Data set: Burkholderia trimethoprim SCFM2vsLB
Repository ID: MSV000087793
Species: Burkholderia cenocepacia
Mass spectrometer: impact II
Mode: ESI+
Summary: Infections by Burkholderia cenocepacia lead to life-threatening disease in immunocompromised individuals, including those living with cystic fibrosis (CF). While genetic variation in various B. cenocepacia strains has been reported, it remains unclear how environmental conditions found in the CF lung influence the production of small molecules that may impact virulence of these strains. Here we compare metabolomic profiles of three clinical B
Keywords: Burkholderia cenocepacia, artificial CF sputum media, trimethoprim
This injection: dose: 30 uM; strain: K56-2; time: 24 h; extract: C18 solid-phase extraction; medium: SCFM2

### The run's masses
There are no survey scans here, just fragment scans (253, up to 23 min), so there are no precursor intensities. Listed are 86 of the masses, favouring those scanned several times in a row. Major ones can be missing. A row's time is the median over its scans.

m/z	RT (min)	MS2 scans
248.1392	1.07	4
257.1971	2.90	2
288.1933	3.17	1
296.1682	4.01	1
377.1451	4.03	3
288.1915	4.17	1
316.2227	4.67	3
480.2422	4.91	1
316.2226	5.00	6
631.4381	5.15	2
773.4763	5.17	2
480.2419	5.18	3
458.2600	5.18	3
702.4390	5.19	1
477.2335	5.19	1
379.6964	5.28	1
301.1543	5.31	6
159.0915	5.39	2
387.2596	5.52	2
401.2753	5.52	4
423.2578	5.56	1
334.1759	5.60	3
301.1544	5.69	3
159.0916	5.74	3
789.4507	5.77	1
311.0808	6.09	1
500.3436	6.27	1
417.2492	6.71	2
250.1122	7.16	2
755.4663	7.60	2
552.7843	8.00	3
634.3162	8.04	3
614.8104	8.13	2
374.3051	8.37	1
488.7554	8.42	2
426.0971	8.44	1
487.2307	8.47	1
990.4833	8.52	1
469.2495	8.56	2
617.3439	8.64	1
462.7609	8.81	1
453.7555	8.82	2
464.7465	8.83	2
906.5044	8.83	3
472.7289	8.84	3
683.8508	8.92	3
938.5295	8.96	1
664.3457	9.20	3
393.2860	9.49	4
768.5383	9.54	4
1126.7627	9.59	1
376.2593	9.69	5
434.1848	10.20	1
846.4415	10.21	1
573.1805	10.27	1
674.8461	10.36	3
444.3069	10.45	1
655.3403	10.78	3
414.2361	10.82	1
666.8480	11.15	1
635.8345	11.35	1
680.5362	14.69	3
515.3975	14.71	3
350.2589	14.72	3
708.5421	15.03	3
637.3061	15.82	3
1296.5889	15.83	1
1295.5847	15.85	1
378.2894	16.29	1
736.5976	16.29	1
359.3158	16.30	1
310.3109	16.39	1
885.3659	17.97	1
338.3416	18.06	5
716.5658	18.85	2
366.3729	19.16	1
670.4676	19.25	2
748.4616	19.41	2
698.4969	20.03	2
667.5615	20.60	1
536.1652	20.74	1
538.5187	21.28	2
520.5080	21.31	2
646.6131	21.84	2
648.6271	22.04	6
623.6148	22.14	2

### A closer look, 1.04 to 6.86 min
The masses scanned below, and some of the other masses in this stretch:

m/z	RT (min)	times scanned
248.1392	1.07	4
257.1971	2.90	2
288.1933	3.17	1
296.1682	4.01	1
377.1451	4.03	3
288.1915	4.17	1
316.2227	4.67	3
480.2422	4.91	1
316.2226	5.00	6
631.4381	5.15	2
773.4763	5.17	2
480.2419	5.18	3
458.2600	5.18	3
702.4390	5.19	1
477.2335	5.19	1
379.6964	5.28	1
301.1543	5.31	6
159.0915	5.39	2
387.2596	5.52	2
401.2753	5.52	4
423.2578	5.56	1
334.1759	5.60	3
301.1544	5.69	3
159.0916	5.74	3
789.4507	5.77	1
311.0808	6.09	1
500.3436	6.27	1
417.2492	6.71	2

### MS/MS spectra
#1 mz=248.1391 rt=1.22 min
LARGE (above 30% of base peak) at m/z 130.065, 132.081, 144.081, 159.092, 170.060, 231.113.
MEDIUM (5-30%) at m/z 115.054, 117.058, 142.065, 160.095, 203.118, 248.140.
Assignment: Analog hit: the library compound | CC(C)(NC(=O)C(N)Cc1c[nH]c2ccccc12)C(=O)O | [M+H]+ | delta -42.0106 | -C2H2O. That gives C13H17N3O2 ([M+H]+).

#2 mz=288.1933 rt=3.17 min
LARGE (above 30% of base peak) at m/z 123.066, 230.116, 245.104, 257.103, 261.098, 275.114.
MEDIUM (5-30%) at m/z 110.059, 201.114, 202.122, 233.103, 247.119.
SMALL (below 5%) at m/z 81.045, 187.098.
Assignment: Fragment formulas: 230.116 C9H16N3O4+, 201.114 C10H17O4+, 123.066 C4H11O4+, 110.059 C6H8NO+. Tentative composition C13H26N3O4+. Much of the strong signal is not assigned to this ion.

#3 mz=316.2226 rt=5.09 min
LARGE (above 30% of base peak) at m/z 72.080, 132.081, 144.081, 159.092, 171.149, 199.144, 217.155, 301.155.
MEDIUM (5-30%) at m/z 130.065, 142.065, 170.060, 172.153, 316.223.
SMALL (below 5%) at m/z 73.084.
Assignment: [M+H]+ of C15H29N3O4; a weak lead is CC(C)C(N)C(=O)NC(C(=O)NC(C(=O)O)C(C)C)C(C)C or something close to it.

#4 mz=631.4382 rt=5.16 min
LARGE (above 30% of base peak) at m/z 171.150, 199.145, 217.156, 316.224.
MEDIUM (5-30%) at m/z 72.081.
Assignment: Tentative composition C30H59N6O8+. Another ion of the same compound would help confirm this.

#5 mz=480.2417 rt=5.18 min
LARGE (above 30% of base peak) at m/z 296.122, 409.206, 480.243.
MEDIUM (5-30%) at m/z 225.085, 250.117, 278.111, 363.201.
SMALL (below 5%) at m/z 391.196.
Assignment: C20H35N5NaO7+; most likely C20H35N5O7 as [M+Na]+. No structure assigned. Another ion of the same compound would help confirm this.

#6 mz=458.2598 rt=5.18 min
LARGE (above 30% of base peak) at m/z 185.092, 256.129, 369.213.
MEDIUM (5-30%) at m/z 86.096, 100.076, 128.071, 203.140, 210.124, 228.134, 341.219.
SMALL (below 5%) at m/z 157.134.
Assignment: Comes out with scan 5, and together they fit one molecule, C20H35N5O7, as [M+Na]+ there and [M+H]+ here. That would make the ion C20H36N5O7+.

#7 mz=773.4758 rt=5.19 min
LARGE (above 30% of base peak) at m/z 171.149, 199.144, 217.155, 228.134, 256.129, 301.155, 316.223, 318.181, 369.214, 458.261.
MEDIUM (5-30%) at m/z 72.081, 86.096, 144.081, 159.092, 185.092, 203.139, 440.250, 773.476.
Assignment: Low-mass fragments fit 86.096 C5H12N+, 72.081 C4H10N+.

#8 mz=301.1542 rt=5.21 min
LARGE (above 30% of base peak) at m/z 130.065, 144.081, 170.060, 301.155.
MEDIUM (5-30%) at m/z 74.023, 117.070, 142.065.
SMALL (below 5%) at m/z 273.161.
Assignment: Composition C17H21N2O3+; not identified further.

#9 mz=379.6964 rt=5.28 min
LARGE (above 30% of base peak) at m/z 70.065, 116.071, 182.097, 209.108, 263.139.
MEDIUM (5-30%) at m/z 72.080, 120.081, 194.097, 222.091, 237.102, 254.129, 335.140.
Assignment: Low-mass fragments fit 116.071 C5H10NO2+, 72.080 C4H10N+, 70.065 C4H8N+. Commonly read as 70.065 (proline immonium), though other structures fit.

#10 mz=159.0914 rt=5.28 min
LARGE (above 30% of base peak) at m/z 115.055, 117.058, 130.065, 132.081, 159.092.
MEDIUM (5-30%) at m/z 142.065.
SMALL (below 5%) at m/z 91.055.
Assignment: Fragments: 132.081 C9H10N+, 130.065 C9H8N+, 115.055 C9H7+. Composition C10H11N2+; not identified further.

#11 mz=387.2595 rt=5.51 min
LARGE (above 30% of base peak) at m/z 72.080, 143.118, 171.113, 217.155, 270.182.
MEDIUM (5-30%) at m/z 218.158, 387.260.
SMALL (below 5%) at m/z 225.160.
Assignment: C18H35N4O5+; most likely C18H34N4O5 as [M+H]+. No structure assigned. Likely class: Polypeptides.

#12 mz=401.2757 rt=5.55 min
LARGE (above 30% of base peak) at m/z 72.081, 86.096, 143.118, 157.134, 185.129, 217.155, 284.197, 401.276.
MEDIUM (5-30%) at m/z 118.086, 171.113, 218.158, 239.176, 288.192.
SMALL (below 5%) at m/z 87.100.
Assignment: C19H37N4O5+; most likely C19H36N4O5 as [M+H]+. No structure assigned. Likely class: Polypeptides.
Chance of each structure for C19H36N4O5 [M+H]+:
CC(C)CC(N)C(=O)NC(C)C(=O)NC(C(=O)NC(C(=O)O)C(C)C)C(C)C (in silico) 0.14
CCC(C)C(N)C(=O)NC(C)C(=O)NC(C(=O)NC(C(=O)O)C(C)C)C(C)C (in silico) 0.07
CCC(C)C(NC(=O)C(C)N)C(=O)NC(C(=O)NC(C(=O)O)C(C)C)C(C)C 0.07
other 0.72

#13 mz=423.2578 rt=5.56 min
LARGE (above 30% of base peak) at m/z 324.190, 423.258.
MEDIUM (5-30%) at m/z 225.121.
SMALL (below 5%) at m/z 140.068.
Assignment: Comes out with scan 12, and together they fit one molecule, C19H36N4O5, as [M+H]+ there and [M+Na]+ here. So this ion is probably C19H36N4NaO5+.

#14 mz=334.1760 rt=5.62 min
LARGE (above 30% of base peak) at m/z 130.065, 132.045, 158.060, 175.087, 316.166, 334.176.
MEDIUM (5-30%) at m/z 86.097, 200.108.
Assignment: C17H24N3O4+; most likely C17H23N3O4 as [M+H]+. No structure assigned. Likely class: Carboxylic acids and derivatives.
Chance of each structure for C17H23N3O4 [M+H]+:
CC(C)CC(NC(=O)C(N)CC1C(=O)Nc2ccccc21)C(=O)O 0.51
other 0.49

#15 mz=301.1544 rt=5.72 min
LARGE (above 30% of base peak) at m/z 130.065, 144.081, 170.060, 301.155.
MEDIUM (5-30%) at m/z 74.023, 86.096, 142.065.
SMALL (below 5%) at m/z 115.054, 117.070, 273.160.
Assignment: Composition C17H21N2O3+; not identified further.

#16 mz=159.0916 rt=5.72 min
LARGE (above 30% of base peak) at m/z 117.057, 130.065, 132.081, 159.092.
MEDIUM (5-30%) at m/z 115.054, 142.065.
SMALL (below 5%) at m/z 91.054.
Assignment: Assigned product ions: 142.065 C10H8N+, 132.081 C9H10N+, 130.065 C9H8N+, 115.054 C9H7+, 91.054 C7H7+. Composition C10H11N2+; not identified further.

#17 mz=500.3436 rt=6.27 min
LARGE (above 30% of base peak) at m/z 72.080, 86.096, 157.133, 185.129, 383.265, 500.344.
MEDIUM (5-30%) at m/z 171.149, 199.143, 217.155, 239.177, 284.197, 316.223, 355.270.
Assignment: C24H46N5O6+; most likely C24H45N5O6 as [M+H]+. No structure assigned.
Chance of each structure for C24H45N5O6 [M+H]+:
CC(C)CC(NC(=O)C(C)N)C(=O)NC(C(=O)NC(C(=O)NC(C(=O)O)C(C)C)C(C)C)C(C)C (in silico) 0.12
CCC(C)C(NC(=O)C(C)N)C(=O)NC(C(=O)NC(C(=O)NC(C(=O)O)C(C)C)C(C)C)C(C)C (in silico) 0.07
other 0.81

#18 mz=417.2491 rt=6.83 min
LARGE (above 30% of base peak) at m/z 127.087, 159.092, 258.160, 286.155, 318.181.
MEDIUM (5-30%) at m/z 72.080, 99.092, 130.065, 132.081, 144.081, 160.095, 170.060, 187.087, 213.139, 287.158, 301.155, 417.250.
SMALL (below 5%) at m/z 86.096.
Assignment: Assigned ions: 286.155 C16H20N3O2+, 159.092 C10H11N2+, 127.087 C6H11N2O+. C22H33N4O4+; most likely C22H32N4O4 as [M+H]+. No structure assigned. Likely class: Polypeptides.
Chance of each structure for C22H32N4O4 [M+H]+:
CC(C)CC(NC(=O)C(Cc1c[nH]c2ccccc12)NC(=O)C(N)C(C)C)C(=O)O 0.08
CCC(C)C(NC(=O)C(Cc1c[nH]c2ccccc12)NC(=O)C(N)C(C)C)C(=O)O 0.05
other 0.87

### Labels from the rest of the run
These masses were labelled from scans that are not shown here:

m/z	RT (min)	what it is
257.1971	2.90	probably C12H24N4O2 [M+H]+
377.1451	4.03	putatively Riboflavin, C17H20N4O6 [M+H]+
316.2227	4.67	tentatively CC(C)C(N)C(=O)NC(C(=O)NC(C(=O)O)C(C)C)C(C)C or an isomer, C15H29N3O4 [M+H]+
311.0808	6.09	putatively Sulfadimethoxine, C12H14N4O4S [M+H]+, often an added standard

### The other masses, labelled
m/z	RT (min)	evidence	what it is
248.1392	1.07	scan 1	probably C13H17N3O2 [M+H]+
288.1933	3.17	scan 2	tentatively C13H26N3O4+ (the spectrum may be mixed)
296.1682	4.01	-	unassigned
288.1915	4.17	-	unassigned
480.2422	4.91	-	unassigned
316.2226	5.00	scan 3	tentatively CC(C)C(N)C(=O)NC(C(=O)NC(C(=O)O)C(C)C)C(C)C or an isomer, C15H29N3O4 [M+H]+
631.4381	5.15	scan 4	tentatively C30H59N6O8+
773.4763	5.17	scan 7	unassigned
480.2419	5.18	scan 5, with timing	probably [M+Na]+ of the molecule that gives 458.2600 (C20H35N5O7)
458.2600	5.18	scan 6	probably C20H35N5O7 [M+H]+
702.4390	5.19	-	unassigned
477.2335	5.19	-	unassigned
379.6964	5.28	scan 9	unassigned
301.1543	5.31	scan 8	C17H21N2O3+
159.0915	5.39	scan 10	C10H11N2+
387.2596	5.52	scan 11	probably C18H34N4O5 [M+H]+
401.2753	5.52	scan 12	probably C19H36N4O5 [M+H]+
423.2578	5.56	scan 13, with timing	probably [M+Na]+ of the molecule that gives 401.2753 (C19H36N4O5)
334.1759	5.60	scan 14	probably C17H23N3O4 [M+H]+
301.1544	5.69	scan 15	C17H21N2O3+
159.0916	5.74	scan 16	C10H11N2+
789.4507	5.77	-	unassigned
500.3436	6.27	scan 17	probably C24H45N5O6 [M+H]+
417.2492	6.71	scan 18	probably C22H32N4O4 [M+H]+

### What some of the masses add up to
- At 5.18 min, 2 masses probably come from one molecule, C20H35N5O7: 458.2600 [M+H]+ and 480.2419 [M+Na]+.
- At 5.52 min, 2 masses probably come from one molecule, C19H36N4O5: 401.2753 [M+H]+ and 423.2578 [M+Na]+.